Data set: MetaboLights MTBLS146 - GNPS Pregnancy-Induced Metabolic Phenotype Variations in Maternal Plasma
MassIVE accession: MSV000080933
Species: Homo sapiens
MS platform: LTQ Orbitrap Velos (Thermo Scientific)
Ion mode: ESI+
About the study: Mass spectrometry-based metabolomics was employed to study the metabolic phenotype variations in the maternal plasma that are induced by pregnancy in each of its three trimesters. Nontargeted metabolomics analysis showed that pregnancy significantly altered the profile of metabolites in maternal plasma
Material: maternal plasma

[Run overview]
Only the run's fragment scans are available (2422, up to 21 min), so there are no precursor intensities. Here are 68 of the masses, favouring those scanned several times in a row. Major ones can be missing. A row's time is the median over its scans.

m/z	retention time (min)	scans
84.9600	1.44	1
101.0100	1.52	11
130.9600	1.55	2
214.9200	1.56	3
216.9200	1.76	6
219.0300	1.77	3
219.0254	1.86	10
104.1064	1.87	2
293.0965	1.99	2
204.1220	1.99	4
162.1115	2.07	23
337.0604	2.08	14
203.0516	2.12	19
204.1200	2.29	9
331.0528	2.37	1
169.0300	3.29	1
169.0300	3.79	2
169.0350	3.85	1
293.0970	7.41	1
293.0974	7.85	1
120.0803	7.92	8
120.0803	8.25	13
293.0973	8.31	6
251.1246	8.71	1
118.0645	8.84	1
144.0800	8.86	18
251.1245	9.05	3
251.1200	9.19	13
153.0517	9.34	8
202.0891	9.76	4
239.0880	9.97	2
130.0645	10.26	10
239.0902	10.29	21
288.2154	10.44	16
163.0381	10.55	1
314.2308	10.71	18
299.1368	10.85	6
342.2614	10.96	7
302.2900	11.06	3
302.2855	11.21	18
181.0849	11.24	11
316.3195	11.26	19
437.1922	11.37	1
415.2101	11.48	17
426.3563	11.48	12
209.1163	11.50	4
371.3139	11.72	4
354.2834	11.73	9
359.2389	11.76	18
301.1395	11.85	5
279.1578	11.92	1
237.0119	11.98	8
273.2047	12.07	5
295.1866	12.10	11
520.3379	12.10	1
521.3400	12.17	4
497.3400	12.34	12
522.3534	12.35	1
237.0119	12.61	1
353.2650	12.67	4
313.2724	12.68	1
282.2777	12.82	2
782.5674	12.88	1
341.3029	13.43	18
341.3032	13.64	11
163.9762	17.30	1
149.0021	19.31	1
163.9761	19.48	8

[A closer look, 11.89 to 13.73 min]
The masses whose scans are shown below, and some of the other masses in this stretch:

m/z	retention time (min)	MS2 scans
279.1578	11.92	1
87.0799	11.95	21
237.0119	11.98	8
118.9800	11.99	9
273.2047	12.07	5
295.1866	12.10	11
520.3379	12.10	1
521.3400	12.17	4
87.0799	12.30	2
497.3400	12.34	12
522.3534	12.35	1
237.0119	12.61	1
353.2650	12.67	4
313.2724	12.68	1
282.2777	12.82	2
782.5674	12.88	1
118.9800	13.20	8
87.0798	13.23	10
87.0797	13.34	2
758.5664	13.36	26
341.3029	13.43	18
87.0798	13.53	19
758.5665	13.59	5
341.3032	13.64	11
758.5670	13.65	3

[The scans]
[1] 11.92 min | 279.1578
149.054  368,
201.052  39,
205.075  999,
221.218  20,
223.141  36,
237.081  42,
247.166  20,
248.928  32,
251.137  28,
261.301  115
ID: Ion formula probably C16H23O4+. A better scan would help confirm this. Some main peaks are unassigned, so the spectrum may be mixed.

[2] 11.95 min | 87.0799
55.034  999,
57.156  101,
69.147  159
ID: Ion formula probably C5H11O+. A better scan would help confirm this. Some main peaks are unassigned, so the spectrum may be mixed.

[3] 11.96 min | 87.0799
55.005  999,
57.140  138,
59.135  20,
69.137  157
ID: Ion formula C5H11O+; adduct and structure open. A better scan would help confirm this. Some main peaks are unassigned, so the spectrum may be mixed.

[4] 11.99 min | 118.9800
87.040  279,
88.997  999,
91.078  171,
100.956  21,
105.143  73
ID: Likely inorganic or metal-containing ion. A better scan would help confirm this.

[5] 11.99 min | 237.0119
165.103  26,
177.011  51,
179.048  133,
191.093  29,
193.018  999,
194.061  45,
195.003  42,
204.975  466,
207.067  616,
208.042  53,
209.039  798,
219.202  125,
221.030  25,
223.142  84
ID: Likely inorganic or metal-containing ion. A better scan would help confirm this.

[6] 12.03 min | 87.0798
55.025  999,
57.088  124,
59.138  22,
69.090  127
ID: Ion formula probably C5H11O+. A better scan would help confirm this. Some main peaks are unassigned, so the spectrum may be mixed.

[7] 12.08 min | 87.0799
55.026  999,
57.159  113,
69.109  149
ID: Ion formula probably C5H11O+. A better scan would help confirm this. Some main peaks are unassigned, so the spectrum may be mixed.

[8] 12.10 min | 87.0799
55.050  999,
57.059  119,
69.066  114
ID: Ion formula probably C5H11O+. Some main peaks are unassigned, so the spectrum may be mixed.

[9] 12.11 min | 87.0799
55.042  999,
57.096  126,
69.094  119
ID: Ion formula probably C5H11O+. A better scan would help confirm this. Some main peaks are unassigned, so the spectrum may be mixed.

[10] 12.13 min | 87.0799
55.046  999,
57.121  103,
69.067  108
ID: Ion formula probably C5H11O+. Some main peaks are unassigned, so the spectrum may be mixed.

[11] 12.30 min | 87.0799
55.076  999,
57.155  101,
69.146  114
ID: Ion formula probably C5H11O+. A better scan would help confirm this. Some main peaks are unassigned, so the spectrum may be mixed.

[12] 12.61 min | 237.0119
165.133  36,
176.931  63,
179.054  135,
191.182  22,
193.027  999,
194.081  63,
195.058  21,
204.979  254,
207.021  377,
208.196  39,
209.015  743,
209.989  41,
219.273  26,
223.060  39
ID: Likely inorganic or metal-containing ion. A better scan would help confirm this.

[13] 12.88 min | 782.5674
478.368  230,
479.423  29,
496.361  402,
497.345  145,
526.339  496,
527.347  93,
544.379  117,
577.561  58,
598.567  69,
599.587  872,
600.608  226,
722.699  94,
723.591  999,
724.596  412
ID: Ion formula probably C44H81NO8P+.

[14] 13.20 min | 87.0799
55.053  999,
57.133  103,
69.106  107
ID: Likely formula C5H10O ([M+H]+, ion C5H11O+). Class: Organooxygen compounds. A better scan would help confirm this.
Peaks:
55.053: C4H7+ (CH4O lost)
Ranked candidates for C5H10O [M+H]+:
0.06 Pentanal, CCCCC=O
0.05 2-Pentanone, CCCC(C)=O
0.04 Isovaleraldehyde, CC(C)CC=O
0.85 not listed

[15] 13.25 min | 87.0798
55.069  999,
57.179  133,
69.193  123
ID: Ion formula probably C5H11O+. A better scan would help confirm this. Some main peaks are unassigned, so the spectrum may be mixed.

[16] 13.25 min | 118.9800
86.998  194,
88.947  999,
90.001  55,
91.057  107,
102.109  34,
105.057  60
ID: Likely inorganic or metal-containing ion. A better scan would help confirm this.

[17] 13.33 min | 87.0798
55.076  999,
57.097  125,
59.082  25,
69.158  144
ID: Ion formula probably C5H11O+. A better scan would help confirm this. Some main peaks are unassigned, so the spectrum may be mixed.

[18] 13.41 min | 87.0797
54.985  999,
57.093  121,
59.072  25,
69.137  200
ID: Ion formula probably C5H11O+. A better scan would help confirm this. Some main peaks are unassigned, so the spectrum may be mixed.

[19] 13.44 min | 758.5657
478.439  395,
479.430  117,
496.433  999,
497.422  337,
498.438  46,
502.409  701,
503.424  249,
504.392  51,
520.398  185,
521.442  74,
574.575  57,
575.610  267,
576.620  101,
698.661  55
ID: Ion formula probably C42H81NO8P+. A better scan would help confirm this.
Peaks:
478.439: C27H61NO3P+
496.433: C30H58NO4+
497.422: C30H57O5+
503.424: C29H60O4P+
520.398: C31H54NO5+
575.610: C40H79O+

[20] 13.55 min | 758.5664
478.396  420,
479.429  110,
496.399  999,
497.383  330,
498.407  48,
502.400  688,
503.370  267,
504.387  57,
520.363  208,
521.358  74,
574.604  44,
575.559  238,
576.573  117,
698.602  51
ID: Tentatively the lipid PC 34:2 (C42H80NO8P, [M+H]+). A better scan would help confirm this.
Peaks:
496.399: C29H54NO5+
502.400: C28H57NO4P+
521.358: C27H54O7P+
576.573: C38H74NO2+

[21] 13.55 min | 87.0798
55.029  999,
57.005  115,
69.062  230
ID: Ion formula C5H11O+; adduct and structure open. A better scan would help confirm this. Some main peaks are unassigned, so the spectrum may be mixed.

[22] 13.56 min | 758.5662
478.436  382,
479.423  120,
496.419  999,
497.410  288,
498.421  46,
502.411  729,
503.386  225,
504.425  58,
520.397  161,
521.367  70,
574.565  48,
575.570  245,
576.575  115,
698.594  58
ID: Ion formula probably C42H81NO8P+. A better scan would help confirm this.

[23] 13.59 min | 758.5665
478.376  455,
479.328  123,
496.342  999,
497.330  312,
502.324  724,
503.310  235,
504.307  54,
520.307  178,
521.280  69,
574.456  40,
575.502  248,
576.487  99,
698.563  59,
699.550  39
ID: Ion formula probably C42H81NO8P+. A better scan would help confirm this.
Peaks:
496.342: C24H51NO7P+
503.310: C26H48O7P+
504.307: C25H47NO7P+
520.307: C25H47NO8P+
574.456: C32H65NO5P+
575.502: C37H67O4+

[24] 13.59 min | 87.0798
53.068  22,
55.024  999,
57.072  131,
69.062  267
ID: Ion formula probably C5H11O+. A better scan would help confirm this. Some main peaks are unassigned, so the spectrum may be mixed.

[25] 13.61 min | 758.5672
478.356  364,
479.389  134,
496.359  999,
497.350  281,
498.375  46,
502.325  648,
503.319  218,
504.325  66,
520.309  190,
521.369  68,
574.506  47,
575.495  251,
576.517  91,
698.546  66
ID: Ion formula probably C42H81NO8P+. A better scan would help confirm this.
Peaks:
478.356: C28H48NO5+
502.325: C26H49NO6P+
698.546: C40H77NO6P+ (C2H4O2 lost)

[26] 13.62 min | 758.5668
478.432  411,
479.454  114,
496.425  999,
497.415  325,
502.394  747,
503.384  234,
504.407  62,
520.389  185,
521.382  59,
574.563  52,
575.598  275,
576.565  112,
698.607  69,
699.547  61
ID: Ion formula probably C42H81NO8P+. A better scan would help confirm this.
Peaks:
497.415: C30H58O3P+
503.384: C28H56O5P+
504.407: C31H54NO4+

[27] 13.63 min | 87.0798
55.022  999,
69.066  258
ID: Ion formula probably C5H11O+. Some main peaks are unassigned, so the spectrum may be mixed.

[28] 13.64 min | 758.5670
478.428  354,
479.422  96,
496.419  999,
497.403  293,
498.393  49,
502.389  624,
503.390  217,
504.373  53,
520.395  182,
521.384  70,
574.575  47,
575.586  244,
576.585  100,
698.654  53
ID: Ion formula probably C42H81NO8P+. A better scan would help confirm this.

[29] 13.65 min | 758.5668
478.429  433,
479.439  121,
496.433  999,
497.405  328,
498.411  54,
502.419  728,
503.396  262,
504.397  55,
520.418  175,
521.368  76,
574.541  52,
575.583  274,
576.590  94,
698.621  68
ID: Ion formula probably C42H81NO8P+. A better scan would help confirm this.
Peaks:
478.429: C30H56NO3+
496.433: C30H58NO4+
574.541: C34H72NO5+

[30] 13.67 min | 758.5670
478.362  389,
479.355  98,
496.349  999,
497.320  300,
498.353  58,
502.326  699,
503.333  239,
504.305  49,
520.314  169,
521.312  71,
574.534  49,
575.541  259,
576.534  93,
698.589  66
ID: Ion formula probably C42H81NO8P+. A better scan would help confirm this.
Peaks:
478.362: C25H53NO5P+
497.320: C24H50O8P+
502.326: C26H49NO6P+
504.305: C25H47NO7P+
575.541: C38H71O3+
576.534: C37H70NO3+

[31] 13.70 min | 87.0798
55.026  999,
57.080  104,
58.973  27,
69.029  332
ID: Ion formula C5H11O+; adduct and structure open. A better scan would help confirm this. Some main peaks are unassigned, so the spectrum may be mixed.

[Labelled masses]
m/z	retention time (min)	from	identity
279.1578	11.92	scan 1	tentatively C16H23O4+ (the spectrum may be mixed)
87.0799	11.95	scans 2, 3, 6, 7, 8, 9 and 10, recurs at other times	tentatively C5H11O+ (the spectrum may be mixed) (perhaps background, or a peak's tail)
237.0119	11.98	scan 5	probably an inorganic or metal-containing ion
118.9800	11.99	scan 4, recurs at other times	probably an inorganic or metal-containing ion (perhaps background, or a peak's tail)
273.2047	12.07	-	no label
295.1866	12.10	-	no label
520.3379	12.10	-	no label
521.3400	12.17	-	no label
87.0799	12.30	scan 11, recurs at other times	tentatively C5H11O+ (the spectrum may be mixed) (perhaps background, or a peak's tail)
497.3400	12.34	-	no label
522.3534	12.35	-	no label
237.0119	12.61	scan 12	probably an inorganic or metal-containing ion
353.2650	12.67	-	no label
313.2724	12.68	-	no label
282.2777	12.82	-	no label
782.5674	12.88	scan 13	tentatively C44H81NO8P+
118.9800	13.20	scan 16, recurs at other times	probably an inorganic or metal-containing ion (perhaps background, or a peak's tail)
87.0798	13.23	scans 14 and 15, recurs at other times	probably C5H10O [M+H]+ (perhaps background, or a peak's tail)
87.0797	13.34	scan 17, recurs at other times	tentatively C5H11O+ (the spectrum may be mixed) (perhaps background, or a peak's tail)
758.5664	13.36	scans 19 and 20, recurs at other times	tentatively PC 34:2, C42H80NO8P [M+H]+ (perhaps background, or a peak's tail)
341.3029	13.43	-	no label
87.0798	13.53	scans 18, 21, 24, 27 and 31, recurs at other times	tentatively C5H11O+ (the spectrum may be mixed) (perhaps background, or a peak's tail)
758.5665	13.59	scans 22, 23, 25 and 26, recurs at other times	tentatively C42H81NO8P+ (perhaps background, or a peak's tail)
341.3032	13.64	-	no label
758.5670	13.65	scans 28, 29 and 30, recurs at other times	tentatively C42H81NO8P+ (perhaps background, or a peak's tail)